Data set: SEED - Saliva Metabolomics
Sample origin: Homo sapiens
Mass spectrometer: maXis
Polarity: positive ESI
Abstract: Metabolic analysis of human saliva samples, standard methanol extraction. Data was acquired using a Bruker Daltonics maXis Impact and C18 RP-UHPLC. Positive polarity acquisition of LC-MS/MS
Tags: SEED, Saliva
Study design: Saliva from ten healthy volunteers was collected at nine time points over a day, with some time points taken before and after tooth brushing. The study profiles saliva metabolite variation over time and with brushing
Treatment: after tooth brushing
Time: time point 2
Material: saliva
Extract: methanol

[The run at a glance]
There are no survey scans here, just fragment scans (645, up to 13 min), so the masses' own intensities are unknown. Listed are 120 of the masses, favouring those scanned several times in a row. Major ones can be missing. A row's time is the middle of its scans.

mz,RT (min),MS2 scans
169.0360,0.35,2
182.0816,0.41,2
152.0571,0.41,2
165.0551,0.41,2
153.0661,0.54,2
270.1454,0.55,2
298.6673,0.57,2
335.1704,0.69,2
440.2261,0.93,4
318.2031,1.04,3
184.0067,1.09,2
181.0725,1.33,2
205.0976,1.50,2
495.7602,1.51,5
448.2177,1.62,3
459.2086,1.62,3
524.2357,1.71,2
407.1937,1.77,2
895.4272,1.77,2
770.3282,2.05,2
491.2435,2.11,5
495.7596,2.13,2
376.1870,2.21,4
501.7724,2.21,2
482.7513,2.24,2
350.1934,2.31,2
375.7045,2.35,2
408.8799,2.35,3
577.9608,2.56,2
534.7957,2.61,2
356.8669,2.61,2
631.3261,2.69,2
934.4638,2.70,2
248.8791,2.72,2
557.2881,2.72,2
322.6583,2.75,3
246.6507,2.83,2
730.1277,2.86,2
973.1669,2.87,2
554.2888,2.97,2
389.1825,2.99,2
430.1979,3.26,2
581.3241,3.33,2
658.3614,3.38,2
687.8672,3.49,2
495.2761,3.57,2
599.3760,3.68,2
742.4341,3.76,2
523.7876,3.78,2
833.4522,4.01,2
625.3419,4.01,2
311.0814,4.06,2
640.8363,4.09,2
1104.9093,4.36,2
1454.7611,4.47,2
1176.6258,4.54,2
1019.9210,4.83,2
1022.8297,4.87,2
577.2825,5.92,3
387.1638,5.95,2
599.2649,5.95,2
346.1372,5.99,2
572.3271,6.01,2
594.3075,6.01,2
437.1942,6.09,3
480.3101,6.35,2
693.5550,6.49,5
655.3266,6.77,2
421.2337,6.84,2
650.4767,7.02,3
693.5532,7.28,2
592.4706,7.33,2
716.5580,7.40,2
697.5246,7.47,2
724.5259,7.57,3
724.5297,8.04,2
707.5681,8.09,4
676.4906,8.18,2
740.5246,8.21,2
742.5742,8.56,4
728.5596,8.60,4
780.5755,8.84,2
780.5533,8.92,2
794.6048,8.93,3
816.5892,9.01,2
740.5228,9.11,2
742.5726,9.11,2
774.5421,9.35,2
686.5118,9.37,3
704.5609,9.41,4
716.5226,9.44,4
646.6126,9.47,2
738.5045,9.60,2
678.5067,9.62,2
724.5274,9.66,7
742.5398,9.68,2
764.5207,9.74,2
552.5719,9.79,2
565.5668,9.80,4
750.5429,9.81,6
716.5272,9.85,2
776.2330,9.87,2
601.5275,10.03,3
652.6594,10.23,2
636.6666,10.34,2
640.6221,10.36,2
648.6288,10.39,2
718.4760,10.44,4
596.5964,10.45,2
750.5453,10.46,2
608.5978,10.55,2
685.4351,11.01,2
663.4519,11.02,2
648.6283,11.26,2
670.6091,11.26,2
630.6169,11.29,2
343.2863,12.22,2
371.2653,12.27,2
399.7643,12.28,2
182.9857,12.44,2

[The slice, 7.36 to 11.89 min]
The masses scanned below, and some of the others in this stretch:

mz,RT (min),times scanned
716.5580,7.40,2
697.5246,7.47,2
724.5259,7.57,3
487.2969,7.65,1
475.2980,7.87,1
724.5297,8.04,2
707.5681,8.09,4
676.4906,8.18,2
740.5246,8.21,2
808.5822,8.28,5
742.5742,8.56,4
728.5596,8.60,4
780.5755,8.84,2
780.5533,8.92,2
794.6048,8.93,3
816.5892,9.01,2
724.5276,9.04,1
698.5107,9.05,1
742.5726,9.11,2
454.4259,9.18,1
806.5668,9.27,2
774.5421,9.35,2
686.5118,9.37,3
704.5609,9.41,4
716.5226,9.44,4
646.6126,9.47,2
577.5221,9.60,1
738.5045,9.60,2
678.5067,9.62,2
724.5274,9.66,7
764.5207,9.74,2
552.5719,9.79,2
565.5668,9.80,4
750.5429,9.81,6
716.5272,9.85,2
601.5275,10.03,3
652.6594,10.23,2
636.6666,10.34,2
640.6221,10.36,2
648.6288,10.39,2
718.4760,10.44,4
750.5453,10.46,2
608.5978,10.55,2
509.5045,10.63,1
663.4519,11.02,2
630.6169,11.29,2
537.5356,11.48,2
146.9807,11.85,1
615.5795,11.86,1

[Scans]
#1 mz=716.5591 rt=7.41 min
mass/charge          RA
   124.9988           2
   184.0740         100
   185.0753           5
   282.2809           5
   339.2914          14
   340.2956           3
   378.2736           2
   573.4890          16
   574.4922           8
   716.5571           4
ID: Level 3: PC O-32:2 | C40H78NO7P | [M+H]+. Only the total of carbons and double bonds is known.

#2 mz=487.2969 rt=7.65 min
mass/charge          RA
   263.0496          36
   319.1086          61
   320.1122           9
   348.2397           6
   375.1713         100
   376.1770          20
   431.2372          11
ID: Tentatively CC(C)(C)c1cc2c(c(C(C)(C)C)c1)OP(=O)(O)Oc1c(cc(C(C)(C)C)cc1C(C)(C)C)C2 (C29H43O4P, [M+H]+). Likely class: Organic phosphoric acids and derivatives.
Ranked candidates for C29H43O4P [M+H]+: CC(C)(C)c1cc2c(c(C(C)(C)C)c1)OP(=O)(O)Oc1c(cc(C(C)(C)C)cc1C(C)(C)C)C2 (0.54); CC(C)(C)c1ccc2c(C(C)(C)C)c1Cc1c(C(C)(C)C)ccc(c1C(C)(C)C)OP(=O)(O)O2 (0.04); COP1(=O)Oc2c(cc(C(C)(C)C)cc2C(C)(C)C)-c2cc(C(C)(C)C)cc(C(C)(C)C)c2O1 (0.04); CC(C)(C)c1cc2c(c(C(C)(C)C)c1)Cc1c(cc(C(C)(C)C)cc1C(C)(C)C)OP(=O)(O)O2 (0.04); not listed (0.34)

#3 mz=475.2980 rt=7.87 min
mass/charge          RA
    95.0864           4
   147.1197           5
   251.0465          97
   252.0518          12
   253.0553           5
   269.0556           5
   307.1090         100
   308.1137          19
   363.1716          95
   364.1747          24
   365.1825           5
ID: Ion C28H44O4P+, likely [M+H]+ of C28H43O4P; structure open.

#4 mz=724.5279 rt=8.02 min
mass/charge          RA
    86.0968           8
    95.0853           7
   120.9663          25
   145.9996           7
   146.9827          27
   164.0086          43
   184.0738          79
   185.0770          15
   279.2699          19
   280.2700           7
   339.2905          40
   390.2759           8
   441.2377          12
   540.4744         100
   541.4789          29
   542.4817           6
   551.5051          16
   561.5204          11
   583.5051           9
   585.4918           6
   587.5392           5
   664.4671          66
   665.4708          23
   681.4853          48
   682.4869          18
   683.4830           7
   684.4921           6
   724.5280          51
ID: Best ion formula, uncertain: C39H76NNaO7P+. Likely class: Glycerophospholipids. A better scan would help confirm this.

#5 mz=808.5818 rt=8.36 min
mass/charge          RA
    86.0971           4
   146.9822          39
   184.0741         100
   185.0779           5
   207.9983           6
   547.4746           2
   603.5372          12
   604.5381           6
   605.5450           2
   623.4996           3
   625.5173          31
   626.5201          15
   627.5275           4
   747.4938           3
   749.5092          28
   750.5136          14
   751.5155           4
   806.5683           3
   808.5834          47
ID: Tentatively the lipid PC 38:6 (C46H80NO8P, [M+H]+). What was isolated is the M+2 isotope of that ion.

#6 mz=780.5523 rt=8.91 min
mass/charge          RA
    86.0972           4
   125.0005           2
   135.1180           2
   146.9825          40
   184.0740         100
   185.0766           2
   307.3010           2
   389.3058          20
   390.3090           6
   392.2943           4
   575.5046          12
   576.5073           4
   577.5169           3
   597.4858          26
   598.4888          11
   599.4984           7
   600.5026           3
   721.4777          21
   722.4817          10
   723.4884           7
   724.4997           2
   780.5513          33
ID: Best ion formula, uncertain: C42H80NNaO8P+. Likely class: Glycerophospholipids.

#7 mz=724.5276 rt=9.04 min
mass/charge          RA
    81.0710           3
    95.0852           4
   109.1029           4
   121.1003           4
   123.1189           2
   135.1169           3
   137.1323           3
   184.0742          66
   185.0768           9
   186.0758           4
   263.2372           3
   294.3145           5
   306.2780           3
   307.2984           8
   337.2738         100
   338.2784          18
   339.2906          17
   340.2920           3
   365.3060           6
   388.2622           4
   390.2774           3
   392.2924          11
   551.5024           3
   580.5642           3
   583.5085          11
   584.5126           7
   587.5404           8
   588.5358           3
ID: Best ion formula, uncertain: C41H75NO7P+. Likely class: Glycerophospholipids. A better scan would help confirm this.

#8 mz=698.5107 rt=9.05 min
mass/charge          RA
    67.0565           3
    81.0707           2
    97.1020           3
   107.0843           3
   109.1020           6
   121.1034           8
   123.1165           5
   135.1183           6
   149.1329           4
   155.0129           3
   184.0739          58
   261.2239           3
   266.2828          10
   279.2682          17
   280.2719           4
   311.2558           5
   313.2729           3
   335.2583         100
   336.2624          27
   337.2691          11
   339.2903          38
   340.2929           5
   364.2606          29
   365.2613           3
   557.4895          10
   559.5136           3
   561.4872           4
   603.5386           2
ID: The ion is C39H73NO7P+. Likely class: Glycerophospholipids.

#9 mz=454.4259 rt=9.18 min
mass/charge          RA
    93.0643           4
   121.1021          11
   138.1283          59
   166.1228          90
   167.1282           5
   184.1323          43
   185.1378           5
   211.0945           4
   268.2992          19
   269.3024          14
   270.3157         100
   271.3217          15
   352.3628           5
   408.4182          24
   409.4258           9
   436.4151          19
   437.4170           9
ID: Tentatively 10-(octadecylamino)-10-oxodecanoic acid, CCCCCCCCCCCCCCCCCCNC(=O)CCCCCCCCC(=O)O or a related isomer (C28H55NO3, [M+H]+). Likely class: Fatty Acyls.

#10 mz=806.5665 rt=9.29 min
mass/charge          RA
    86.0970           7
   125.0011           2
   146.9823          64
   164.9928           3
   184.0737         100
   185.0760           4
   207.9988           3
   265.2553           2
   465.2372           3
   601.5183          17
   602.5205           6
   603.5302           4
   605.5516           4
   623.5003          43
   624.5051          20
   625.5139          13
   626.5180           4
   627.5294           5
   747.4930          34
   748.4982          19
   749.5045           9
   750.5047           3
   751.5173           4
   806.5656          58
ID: Best ion formula, uncertain: C44H82NNaO8P+.

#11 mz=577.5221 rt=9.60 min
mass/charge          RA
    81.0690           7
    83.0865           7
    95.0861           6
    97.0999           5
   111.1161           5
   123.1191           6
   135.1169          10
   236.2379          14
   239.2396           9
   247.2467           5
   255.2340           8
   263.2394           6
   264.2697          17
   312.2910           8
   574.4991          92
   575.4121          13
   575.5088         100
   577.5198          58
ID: Formula candidates: C37H69O4+ 0.45. Small ions: 135.1169 C10H15+, 95.0861 C7H11+, 83.0865 C6H11+.

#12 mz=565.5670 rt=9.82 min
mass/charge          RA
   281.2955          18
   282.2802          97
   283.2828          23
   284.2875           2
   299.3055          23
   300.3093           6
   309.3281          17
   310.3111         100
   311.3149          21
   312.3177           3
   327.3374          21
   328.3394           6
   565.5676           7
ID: [M+H]+ of C36H72N2O2; probably N-[2-(hexadecanoylamino)ethyl]octadecanamide, CCCCCCCCCCCCCCCCCC(=O)NCCNC(=O)CCCCCCCCCCCCCCC or a near isomer. Likely class: Fatty Acyls.

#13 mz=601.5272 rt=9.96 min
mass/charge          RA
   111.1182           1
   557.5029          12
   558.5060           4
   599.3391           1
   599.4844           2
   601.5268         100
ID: Likely inorganic or metal-containing ion.

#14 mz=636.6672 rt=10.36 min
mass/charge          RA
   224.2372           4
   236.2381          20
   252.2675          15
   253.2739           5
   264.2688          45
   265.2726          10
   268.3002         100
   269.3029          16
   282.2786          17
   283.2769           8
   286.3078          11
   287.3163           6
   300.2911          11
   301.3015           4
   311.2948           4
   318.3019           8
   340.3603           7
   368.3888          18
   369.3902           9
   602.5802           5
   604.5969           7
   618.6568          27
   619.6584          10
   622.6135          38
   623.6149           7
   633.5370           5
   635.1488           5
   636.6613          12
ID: Ion C42H86NO2+, likely [M+H]+ of C42H85NO2; structure open.

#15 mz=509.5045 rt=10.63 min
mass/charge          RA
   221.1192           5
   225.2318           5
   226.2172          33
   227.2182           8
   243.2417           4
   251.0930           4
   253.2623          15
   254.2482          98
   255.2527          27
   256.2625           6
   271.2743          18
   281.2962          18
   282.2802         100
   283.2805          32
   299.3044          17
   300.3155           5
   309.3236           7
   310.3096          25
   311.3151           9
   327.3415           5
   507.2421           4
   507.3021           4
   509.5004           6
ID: Tentatively N-[2-(tetradecanoylamino)ethyl]hexadecanamide, CCCCCCCCCCCCCCCC(=O)NCCNC(=O)CCCCCCCCCCCCC or a related isomer (C32H64N2O2, [M+H]+).

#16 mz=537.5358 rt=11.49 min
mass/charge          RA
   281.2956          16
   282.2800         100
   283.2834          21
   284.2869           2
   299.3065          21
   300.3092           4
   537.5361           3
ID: Tentatively N-[2-(hexadecanoylamino)ethyl]hexadecanamide, CCCCCCCCCCCCCCCC(=O)NCCNC(=O)CCCCCCCCCCCCCCC or a related isomer (C34H68N2O2, [M+H]+). Likely class: Fatty Acyls.

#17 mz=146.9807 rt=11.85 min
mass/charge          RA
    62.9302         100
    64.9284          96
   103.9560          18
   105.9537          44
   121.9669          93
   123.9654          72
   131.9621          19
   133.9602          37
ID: Likely inorganic or metal-containing ion.

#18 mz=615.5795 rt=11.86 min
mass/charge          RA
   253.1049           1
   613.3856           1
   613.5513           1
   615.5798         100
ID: The ion is C38H76N2NaO2+. Another ion of the same compound would help confirm this.

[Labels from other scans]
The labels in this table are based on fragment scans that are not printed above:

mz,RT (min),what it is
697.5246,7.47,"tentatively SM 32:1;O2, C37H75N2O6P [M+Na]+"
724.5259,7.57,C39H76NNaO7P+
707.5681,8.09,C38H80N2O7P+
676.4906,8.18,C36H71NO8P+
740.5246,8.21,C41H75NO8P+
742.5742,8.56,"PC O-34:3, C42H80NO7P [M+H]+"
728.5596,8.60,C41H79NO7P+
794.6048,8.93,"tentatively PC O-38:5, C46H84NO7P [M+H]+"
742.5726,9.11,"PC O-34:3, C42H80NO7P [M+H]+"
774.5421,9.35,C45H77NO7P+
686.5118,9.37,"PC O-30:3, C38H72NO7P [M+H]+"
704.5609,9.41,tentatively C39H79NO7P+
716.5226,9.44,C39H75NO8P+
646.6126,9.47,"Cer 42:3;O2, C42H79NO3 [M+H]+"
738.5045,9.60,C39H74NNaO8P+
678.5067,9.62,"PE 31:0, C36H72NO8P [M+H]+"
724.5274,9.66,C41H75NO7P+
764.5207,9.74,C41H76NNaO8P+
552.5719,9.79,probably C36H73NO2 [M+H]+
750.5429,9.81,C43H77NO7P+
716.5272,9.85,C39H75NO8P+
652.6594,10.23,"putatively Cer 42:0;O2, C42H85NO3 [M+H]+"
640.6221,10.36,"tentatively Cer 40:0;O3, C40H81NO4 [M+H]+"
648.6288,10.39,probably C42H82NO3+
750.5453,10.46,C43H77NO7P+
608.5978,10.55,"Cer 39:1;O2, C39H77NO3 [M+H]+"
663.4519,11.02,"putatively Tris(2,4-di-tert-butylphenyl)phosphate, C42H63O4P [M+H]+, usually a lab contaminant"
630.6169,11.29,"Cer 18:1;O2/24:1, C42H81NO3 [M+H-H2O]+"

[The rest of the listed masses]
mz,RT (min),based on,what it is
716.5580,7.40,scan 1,"PC O-32:2, C40H78NO7P [M+H]+"
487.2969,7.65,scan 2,"tentatively CC(C)(C)c1cc2c(c(C(C)(C)C)c1)OP(=O)(O)Oc1c(cc(C(C)(C)C)cc1C(C)(C)C)C2, C29H43O4P [M+H]+, usually a lab contaminant"
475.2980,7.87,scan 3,probably C28H43O4P [M+H]+
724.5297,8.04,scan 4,tentatively C39H76NNaO7P+
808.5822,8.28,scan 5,perhaps an isotope peak of C46H81NO8P+
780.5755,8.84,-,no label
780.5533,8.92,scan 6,tentatively C42H80NNaO8P+
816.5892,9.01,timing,probably [M+Na]+ of the molecule that gives 794.6048 (tentatively PC O-38:5)
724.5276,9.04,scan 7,tentatively C41H75NO7P+
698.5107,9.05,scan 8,C39H73NO7P+
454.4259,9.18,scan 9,"tentatively 10-(octadecylamino)-10-oxodecanoic acid or an isomer, C28H55NO3 [M+H]+, usually a lab contaminant"
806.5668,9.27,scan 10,tentatively C44H82NNaO8P+
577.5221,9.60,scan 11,no label
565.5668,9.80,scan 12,"likely N-[2-(hexadecanoylamino)ethyl]octadecanamide or an isomer, C36H72N2O2 [M+H]+, usually a lab contaminant"
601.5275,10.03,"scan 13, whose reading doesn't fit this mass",no label
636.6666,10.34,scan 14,probably C42H85NO2 [M+H]+
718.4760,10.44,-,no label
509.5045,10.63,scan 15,"tentatively N-[2-(tetradecanoylamino)ethyl]hexadecanamide or an isomer, C32H64N2O2 [M+H]+, usually a lab contaminant"
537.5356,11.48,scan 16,"tentatively N-[2-(hexadecanoylamino)ethyl]hexadecanamide or an isomer, C34H68N2O2 [M+H]+, usually a lab contaminant"
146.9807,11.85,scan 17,probably an inorganic or metal-containing ion
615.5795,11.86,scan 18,probably C38H76N2NaO2+

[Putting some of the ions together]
- At 8.93 min, 2 masses probably come from one molecule, tentatively PC O-38:5 (C46H84NO7P): 794.6048 [M+H]+ and 816.5892 [M+Na]+.